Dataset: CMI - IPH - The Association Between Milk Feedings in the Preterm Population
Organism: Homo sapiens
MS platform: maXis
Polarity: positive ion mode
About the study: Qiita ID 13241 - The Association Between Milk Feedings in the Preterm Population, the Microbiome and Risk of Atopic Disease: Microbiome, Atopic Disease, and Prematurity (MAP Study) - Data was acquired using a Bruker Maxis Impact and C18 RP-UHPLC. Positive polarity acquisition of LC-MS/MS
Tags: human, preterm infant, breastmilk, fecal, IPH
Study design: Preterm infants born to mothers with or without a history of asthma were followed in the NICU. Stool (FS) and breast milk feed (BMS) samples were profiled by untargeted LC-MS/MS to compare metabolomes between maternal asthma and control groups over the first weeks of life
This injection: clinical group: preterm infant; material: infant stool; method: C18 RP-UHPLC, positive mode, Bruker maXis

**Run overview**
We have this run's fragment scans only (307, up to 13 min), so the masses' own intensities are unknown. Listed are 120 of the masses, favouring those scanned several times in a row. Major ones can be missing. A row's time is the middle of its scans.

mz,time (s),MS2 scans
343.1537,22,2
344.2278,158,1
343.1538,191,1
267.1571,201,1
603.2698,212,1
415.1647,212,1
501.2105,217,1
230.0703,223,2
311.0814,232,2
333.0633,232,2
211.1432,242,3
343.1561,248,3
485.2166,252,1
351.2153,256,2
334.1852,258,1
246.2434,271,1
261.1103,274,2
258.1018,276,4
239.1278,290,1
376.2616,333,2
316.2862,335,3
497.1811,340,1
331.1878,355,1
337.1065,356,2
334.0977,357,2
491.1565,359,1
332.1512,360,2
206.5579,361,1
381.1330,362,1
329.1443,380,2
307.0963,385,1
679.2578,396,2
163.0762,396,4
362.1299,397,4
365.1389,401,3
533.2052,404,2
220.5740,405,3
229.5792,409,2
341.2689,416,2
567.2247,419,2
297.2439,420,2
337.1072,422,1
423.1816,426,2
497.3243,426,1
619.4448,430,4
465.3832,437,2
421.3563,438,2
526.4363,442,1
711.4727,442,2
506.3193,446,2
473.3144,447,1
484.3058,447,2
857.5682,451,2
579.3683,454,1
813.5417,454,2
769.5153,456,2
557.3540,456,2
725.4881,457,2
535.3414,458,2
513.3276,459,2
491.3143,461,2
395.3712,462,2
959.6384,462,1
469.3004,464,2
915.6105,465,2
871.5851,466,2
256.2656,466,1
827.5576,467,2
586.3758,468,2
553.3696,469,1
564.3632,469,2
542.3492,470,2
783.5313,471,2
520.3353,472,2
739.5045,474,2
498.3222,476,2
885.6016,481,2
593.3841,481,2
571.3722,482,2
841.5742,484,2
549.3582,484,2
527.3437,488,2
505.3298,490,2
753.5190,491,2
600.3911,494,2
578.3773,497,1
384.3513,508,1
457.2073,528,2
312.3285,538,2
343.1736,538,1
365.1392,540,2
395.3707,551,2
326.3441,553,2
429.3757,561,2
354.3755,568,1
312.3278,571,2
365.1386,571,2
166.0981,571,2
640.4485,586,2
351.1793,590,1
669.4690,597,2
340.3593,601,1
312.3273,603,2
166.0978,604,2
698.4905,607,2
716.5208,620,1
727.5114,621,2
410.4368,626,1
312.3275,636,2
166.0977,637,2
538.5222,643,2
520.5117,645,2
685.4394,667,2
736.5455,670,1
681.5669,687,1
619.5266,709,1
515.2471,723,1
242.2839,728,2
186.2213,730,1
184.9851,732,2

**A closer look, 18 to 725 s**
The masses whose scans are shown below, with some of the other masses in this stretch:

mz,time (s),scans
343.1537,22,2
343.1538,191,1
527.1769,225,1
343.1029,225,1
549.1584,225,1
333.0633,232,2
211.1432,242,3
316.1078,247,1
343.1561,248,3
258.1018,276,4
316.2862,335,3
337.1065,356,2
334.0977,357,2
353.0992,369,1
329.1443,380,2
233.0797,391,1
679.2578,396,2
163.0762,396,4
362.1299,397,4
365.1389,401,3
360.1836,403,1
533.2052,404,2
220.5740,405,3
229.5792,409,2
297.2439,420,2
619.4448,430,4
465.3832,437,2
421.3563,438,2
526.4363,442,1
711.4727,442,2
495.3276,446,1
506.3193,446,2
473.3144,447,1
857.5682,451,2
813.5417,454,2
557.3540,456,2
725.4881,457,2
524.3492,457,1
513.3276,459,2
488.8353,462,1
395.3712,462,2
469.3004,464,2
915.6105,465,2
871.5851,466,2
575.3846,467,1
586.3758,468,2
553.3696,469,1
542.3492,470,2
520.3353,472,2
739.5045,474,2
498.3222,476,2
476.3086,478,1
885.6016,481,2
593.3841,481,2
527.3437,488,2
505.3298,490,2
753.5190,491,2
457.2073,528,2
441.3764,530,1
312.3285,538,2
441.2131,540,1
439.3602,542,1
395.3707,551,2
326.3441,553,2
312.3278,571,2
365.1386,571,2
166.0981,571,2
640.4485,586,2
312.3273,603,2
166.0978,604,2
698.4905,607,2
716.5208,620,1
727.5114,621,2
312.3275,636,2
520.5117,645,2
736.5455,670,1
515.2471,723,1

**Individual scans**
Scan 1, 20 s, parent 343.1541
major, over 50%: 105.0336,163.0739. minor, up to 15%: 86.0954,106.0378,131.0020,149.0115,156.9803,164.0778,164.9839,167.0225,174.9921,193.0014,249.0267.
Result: [M+H]+ of C20H22O5; a weak lead is Di(propylene glycol) dibenzoate, CC(COCC(C)OC(=O)c1ccccc1)OC(=O)c1ccccc1 or something close to it. Confidence 0.68.
Possible structures for C20H22O5 [M+H]+ (probability): Di(propylene glycol) dibenzoate, CC(COCC(C)OC(=O)c1ccccc1)OC(=O)c1ccccc1: 33%; 2-(2-benzoyloxypropoxy)propyl benzoate, CC(COC(=O)c1ccccc1)OCC(C)OC(=O)c1ccccc1: 10%; 3-(2-benzoyloxypropoxy)propyl benzoate, CC(COCCCOC(=O)c1ccccc1)OC(=O)c1ccccc1: 9%; 3-(3-benzoyloxypropoxy)propyl benzoate, O=C(OCCCOCCCOC(=O)c1ccccc1)c1ccccc1: 8%; not listed: 40%
Annotated peaks: m/z 105.0336 C7H5O+

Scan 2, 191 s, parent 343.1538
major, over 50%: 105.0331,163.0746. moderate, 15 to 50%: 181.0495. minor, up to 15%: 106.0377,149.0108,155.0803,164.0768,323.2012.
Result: [M+H]+ of C20H22O5; probably Di(propylene glycol) dibenzoate, CC(COCC(C)OC(=O)c1ccccc1)OC(=O)c1ccccc1 or a near isomer. Confidence 0.81.
Possible structures for C20H22O5 [M+H]+ (probability): Di(propylene glycol) dibenzoate, CC(COCC(C)OC(=O)c1ccccc1)OC(=O)c1ccccc1: 40%; 2-(2-benzoyloxypropoxy)propyl benzoate, CC(COC(=O)c1ccccc1)OCC(C)OC(=O)c1ccccc1: 11%; 3-(3-benzoyloxypropoxy)propyl benzoate, O=C(OCCCOCCCOC(=O)c1ccccc1)c1ccccc1: 10%; 2-(1-benzoyloxypropan-2-yloxy)propyl benzoate, CC(COC(=O)c1ccccc1)OC(C)COC(=O)c1ccccc1: 9%; not listed: 30%
Annotated peaks: m/z 105.0331 C7H5O+; m/z 163.0746 C10H11O2+; m/z 181.0495 C9H9O4+

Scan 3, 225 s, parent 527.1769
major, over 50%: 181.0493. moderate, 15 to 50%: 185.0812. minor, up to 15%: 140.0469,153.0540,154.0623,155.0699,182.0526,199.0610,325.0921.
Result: [M+H]+ of C24H30O13; a weak lead is COc1cc(C(=O)OCC2OC(Oc3cc(OC)c(OC)c(OC)c3)C(O)C(O)C2O)cc(OC)c1O or something close to it. Confidence 0.53.
Possible structures for C24H30O13 [M+H]+ (probability): COc1cc(C(=O)OCC2OC(Oc3cc(OC)c(OC)c(OC)c3)C(O)C(O)C2O)cc(OC)c1O: 12%; COc1cc(OC)c(OC2OC(COC(=O)c3cc(OC)c(O)c(OC)c3)C(O)C(O)C2O)c(OC)c1 (in silico): 4%; not listed: 84%
Annotated peaks: m/z 153.0540 C8H9O3+; m/z 181.0493 C9H9O4+; m/z 185.0812 C9H13O4+; m/z 199.0610 C9H11O5+; m/z 325.0921 C15H17O8+

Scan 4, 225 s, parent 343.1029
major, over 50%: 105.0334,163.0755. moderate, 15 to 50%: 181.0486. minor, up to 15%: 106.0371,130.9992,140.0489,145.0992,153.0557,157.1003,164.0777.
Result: Tentative composition C15H19O9+. This spectrum alone may not be enough to confirm it. Confidence 0.54.
Possible structures for C15H20O10 [M+H-H2O]+ (probability): COc1cc(C(=O)OCC2OC(O)C(O)C(O)C2O)cc(OC)c1O: 13%; Benzoic acid + 1O, 2MeO, O-Hex, COc1cc(C(=O)OC2OC(CO)C(O)C(O)C2O)cc(OC)c1O: 4%; not listed: 83%
Annotated peaks: m/z 105.0334 C7H5O+; m/z 153.0557 C8H9O3+; m/z 163.0755 C10H11O2+; m/z 181.0486 C9H9O4+

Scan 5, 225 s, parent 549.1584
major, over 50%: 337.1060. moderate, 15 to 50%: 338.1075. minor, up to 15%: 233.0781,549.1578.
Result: Elutes with scan 3, and together they fit one molecule, C24H30O13, as [M+H]+ there and [M+Na]+ here. [M+Na]+ of C24H30O13; a weak lead is COc1cc(C(=O)OCC2OC(Oc3cc(OC)c(OC)c(OC)c3)C(O)C(O)C2O)cc(OC)c1O or something close to it. This ion alone may not settle the call. Confidence 0.52.
Annotated peaks: m/z 233.0781 C11H14NaO4+; m/z 337.1060 C18H18NaO5+; m/z 549.1578 precursor

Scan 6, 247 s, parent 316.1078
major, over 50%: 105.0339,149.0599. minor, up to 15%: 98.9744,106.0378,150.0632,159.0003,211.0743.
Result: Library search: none. No confident formula.

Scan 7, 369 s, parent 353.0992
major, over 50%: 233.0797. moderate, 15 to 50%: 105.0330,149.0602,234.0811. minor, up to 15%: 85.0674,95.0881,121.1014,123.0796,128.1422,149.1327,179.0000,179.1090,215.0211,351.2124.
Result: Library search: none. No confident formula. Low-mass fragments fit 149.1327 C11H17+, 121.1014 C9H13+.

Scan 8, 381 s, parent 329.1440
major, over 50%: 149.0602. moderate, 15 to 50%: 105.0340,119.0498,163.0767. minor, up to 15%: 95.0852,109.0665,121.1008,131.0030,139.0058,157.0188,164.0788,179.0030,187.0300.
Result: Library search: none. No confident formula. Low-mass fragments fit 121.1008 C9H13+, 95.0852 C7H11+.

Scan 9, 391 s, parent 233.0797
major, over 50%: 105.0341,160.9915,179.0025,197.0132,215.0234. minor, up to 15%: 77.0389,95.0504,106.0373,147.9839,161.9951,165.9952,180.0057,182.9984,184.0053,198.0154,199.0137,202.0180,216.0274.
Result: Tentative composition C11H14NaO4+. This spectrum alone may not be enough to confirm it. Some main peaks are unassigned, so the spectrum may be mixed.

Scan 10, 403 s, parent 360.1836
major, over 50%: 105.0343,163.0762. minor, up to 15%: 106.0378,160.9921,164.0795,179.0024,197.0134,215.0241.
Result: Tentatively Di(propylene glycol) dibenzoate, CC(COCC(C)OC(=O)c1ccccc1)OC(=O)c1ccccc1 (C20H22O5, [M+NH4]+). Confidence 0.61.
Possible structures for C20H22O5 [M+NH4]+ (probability): Di(propylene glycol) dibenzoate, CC(COCC(C)OC(=O)c1ccccc1)OC(=O)c1ccccc1: 61%; 2-(2-benzoyloxypropoxy)propyl benzoate, CC(COC(=O)c1ccccc1)OCC(C)OC(=O)c1ccccc1: 14%; 2-(1-benzoyloxypropan-2-yloxy)propyl benzoate, CC(COC(=O)c1ccccc1)OC(C)COC(=O)c1ccccc1: 6%; 3-(3-benzoyloxypropoxy)propyl benzoate, O=C(OCCCOCCCOC(=O)c1ccccc1)c1ccccc1: 4%; not listed: 15%
Annotated peaks: m/z 105.0343 C7H5O+; m/z 163.0762 C10H11O2+

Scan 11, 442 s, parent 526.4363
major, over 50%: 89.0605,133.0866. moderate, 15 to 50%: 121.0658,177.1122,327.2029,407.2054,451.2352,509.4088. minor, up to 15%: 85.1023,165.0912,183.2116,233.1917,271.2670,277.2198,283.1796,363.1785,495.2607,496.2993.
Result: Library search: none. No confident formula. Losses from the precursor: NH3 to 509.4088. Low-mass fragments fit 133.0866 C6H13O3+, 121.0658 C8H9O+, 89.0605 C4H9O2+.

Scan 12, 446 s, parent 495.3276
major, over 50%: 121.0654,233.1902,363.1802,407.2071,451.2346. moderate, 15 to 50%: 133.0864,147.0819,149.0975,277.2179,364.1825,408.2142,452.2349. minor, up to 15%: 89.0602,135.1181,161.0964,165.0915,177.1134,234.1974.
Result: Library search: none. No confident formula. Low-mass fragments fit 133.0864 C6H13O3+, 121.0654 C8H9O+, 89.0602 C4H9O2+.

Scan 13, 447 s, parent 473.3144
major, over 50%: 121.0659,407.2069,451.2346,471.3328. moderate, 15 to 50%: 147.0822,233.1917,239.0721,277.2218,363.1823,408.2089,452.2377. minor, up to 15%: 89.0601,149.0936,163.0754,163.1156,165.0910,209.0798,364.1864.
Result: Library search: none. No confident formula. Low-mass fragments fit 121.0659 C8H9O+, 89.0601 C4H9O2+.

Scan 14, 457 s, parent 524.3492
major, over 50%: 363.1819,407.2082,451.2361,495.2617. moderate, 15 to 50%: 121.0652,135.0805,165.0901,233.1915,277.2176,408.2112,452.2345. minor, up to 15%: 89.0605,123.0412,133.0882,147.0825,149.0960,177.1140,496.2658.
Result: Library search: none. No confident formula. Low-mass fragments fit 121.0652 C8H9O+, 89.0605 C4H9O2+.

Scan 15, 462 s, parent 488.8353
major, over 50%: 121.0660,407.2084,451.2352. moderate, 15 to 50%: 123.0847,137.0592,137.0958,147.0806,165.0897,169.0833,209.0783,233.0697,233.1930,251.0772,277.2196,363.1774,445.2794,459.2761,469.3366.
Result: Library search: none. No confident formula.

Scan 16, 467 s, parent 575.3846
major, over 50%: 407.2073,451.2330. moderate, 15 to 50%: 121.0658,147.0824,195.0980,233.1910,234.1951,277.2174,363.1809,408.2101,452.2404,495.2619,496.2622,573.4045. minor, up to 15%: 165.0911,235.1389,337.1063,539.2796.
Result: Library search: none. No confident formula. Low-mass fragments fit 121.0658 C8H9O+.

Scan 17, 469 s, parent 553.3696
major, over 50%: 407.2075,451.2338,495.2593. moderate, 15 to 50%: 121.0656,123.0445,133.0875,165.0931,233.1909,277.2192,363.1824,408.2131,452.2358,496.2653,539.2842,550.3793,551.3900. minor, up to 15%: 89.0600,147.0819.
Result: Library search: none. No confident formula. Low-mass fragments fit 121.0656 C8H9O+, 89.0600 C4H9O2+.

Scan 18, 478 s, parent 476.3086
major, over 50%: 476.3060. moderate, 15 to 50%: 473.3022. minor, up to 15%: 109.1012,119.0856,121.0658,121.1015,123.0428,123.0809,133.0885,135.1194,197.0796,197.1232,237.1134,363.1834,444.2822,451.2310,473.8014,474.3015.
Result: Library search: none. No confident formula. Losses from the precursor: CH4O to 444.2822. Low-mass fragments fit 123.0809 C8H11O+, 121.1015 C9H13+, 121.0658 C8H9O+, 119.0856 C9H11+, 109.1012 C8H13+.

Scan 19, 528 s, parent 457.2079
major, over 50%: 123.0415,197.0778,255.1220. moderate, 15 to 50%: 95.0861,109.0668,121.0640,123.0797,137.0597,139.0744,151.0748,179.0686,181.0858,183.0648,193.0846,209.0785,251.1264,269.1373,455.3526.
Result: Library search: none. No confident formula. Low-mass fragments fit 95.0861 C7H11+.

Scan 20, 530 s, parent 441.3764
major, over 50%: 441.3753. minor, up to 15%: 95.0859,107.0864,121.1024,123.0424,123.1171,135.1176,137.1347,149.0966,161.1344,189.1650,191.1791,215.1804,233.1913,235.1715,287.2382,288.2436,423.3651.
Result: [M+H]+ of C30H48O2; a weak lead is 11-oxo-alpha-amyrin, CC1CCC2(C)CCC3(C)C(=CC(=O)C4C5(C)CCC(O)C(C)(C)C5CCC43C)C2C1C or something close to it. Confidence 0.61. Class: Prenol lipids.
Possible structures for C30H48O2 [M+H]+ (probability): 11-oxo-alpha-amyrin, CC1CCC2(C)CCC3(C)C(=CC(=O)C4C5(C)CCC(O)C(C)(C)C5CCC43C)C2C1C: 9%; 11-oxo-beta-amyrin, CC1(C)CCC2(C)CCC3(C)C(=CC(=O)C4C5(C)CCC(O)C(C)(C)C5CCC43C)C2C1: 7%; not listed: 84%
Annotated peaks: m/z 95.0859 C7H11+; m/z 107.0864 C8H11+; m/z 123.1171 C9H15+; m/z 135.1176 C10H15+; m/z 149.0966 C10H13O+; m/z 189.1650 C14H21+; m/z 191.1791 C14H23+; m/z 215.1804 C16H23+; m/z 233.1913 C16H25O+; m/z 287.2382 C20H31O+; m/z 441.3753 precursor

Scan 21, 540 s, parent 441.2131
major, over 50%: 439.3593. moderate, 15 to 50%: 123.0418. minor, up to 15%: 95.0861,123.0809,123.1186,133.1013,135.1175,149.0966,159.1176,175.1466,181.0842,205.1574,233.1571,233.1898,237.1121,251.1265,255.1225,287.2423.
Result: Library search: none. No confident formula. Low-mass fragments fit 159.1176 C12H15+, 149.0966 C10H13O+, 135.1175 C10H15+, 133.1013 C10H13+, 123.0809 C8H11O+, 95.0861 C7H11+.

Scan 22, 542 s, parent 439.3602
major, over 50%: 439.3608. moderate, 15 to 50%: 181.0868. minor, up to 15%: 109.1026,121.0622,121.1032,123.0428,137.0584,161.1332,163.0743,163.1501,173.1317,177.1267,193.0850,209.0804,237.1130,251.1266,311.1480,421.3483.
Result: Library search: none. No confident formula. Losses from the precursor: H2O to 421.3483. Low-mass fragments fit 161.1332 C12H17+.

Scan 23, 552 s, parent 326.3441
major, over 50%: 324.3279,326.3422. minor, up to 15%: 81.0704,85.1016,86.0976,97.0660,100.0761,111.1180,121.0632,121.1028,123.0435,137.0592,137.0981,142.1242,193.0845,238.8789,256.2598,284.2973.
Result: Tentative composition C21H44NO+.

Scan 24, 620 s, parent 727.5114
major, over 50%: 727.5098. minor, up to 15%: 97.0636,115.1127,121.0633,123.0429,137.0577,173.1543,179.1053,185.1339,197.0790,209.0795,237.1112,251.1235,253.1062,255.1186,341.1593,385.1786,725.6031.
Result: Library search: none. No confident formula. Low-mass fragments fit 173.1543 C10H21O2+, 115.1127 C7H15O+.

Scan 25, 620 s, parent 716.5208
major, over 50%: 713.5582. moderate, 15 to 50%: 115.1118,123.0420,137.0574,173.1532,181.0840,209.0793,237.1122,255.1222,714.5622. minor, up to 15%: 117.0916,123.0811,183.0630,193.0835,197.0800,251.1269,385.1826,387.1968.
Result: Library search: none. No confident formula. Low-mass fragments fit 123.0811 C8H11O+, 117.0916 C6H13O2+.

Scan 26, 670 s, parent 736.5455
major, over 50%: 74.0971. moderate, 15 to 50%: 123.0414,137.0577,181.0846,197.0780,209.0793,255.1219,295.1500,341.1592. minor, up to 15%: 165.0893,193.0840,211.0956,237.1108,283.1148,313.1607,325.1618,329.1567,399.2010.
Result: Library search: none. No confident formula. Low-mass fragments fit 74.0971 C4H12N+.

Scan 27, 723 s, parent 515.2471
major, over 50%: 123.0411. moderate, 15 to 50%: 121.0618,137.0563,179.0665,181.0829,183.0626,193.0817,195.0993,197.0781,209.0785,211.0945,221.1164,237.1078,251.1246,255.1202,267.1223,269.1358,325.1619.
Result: Tentative composition C21H35N6O9+. This spectrum alone may not be enough to confirm it. Confidence 0.63.
Annotated peaks: m/z 121.0618 C3H9N2O3+; m/z 193.0817 C6H13N2O5+; m/z 195.0993 C7H11N6O+; m/z 209.0785 C7H9N6O2+; m/z 211.0945 C7H11N6O2+; m/z 221.1164 C13H17O3+; m/z 237.1078 C8H17N2O6+

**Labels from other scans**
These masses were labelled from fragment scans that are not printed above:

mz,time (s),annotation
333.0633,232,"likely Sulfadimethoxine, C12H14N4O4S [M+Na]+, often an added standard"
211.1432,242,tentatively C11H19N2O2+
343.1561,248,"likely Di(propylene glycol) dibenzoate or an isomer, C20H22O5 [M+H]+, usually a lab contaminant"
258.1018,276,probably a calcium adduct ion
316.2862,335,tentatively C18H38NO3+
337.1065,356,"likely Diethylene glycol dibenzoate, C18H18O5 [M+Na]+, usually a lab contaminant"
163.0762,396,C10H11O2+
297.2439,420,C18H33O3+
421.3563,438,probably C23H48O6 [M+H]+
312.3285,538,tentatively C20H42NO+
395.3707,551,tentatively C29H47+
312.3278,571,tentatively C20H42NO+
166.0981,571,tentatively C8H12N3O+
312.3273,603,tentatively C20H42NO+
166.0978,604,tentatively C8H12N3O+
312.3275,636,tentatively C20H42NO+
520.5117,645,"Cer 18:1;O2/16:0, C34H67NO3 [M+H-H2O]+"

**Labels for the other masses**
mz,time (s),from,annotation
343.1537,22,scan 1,"tentatively Di(propylene glycol) dibenzoate or an isomer, C20H22O5 [M+H]+, usually a lab contaminant"
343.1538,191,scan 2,"likely Di(propylene glycol) dibenzoate or an isomer, C20H22O5 [M+H]+, usually a lab contaminant"
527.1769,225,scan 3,"tentatively COc1cc(C(=O)OCC2OC(Oc3cc(OC)c(OC)c(OC)c3)C(O)C(O)C2O)cc(OC)c1O or an isomer, C24H30O13 [M+H]+"
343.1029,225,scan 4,tentatively C15H19O9+
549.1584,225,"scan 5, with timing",probably [M+Na]+ of the molecule that gives 527.1769 (C24H30O13)
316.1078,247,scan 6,unknown
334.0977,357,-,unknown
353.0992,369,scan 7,unknown
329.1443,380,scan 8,unknown
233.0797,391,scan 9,tentatively C11H14NaO4+ (the spectrum may be mixed)
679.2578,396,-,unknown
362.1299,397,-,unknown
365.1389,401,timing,"probably [M+Na]+ of the molecule that gives 360.1836 (tentatively Di(propylene glycol) dibenzoate), usually a lab contaminant"
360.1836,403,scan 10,"tentatively Di(propylene glycol) dibenzoate, C20H22O5 [M+NH4]+, usually a lab contaminant"
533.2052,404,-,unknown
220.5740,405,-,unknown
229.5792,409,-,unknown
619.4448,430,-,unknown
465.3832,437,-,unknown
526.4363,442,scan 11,unknown
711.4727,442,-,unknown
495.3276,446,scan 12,unknown
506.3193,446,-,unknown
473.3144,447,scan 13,unknown
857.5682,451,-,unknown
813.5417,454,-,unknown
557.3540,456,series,"probably an ethoxylated polymer, one of a series with steps of C2H4O"
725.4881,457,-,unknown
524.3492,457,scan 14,unknown
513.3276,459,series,"probably an ethoxylated polymer, one of a series with steps of C2H4O"
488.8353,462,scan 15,unknown
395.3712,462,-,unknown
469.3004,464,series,"probably an ethoxylated polymer, one of a series with steps of C2H4O"
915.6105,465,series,"probably an ethoxylated polymer, one of a series with steps of C2H4O"
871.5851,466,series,"probably an ethoxylated polymer, one of a series with steps of C2H4O"
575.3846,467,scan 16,unknown
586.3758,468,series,"probably an ethoxylated polymer, one of a series with steps of C2H4O"
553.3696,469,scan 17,unknown
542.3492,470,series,"probably an ethoxylated polymer, one of a series with steps of C2H4O"
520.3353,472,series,"probably an ethoxylated polymer, one of a series with steps of C2H4O"
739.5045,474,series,"probably an ethoxylated polymer, one of a series with steps of C2H4O"
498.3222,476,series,"probably an ethoxylated polymer, one of a series with steps of C2H4O"
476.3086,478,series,"probably an ethoxylated polymer, one of a series with steps of C2H4O"
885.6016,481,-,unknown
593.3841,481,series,"probably an ethoxylated polymer, one of a series with steps of C2H4O"
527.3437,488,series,"probably an ethoxylated polymer, one of a series with steps of C2H4O"
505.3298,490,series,"probably an ethoxylated polymer, one of a series with steps of C2H4O"
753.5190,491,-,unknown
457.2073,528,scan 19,unknown
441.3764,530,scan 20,"tentatively 11-oxo-alpha-amyrin or an isomer, C30H48O2 [M+H]+"
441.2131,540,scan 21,unknown
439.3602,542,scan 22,unknown
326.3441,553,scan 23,tentatively C21H44NO+
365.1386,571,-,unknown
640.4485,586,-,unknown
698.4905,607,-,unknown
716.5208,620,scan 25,unknown
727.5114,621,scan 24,unknown
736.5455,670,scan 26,unknown
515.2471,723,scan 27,tentatively C21H35N6O9+

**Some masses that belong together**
- At 225 s, 2 masses probably come from one molecule, tentatively COc1cc(C(=O)OCC2OC(Oc3cc(OC)c(OC)c(OC)c3)C(O)C(O)C2O)cc(OC)c1O or an isomer (C24H30O13): 527.1769 [M+H]+ and 549.1584 [M+Na]+.
- At 403 s, 2 masses probably come from one molecule, tentatively Di(propylene glycol) dibenzoate (C20H22O5), usually a lab contaminant: 360.1836 [M+NH4]+ and 365.1389 [M+Na]+.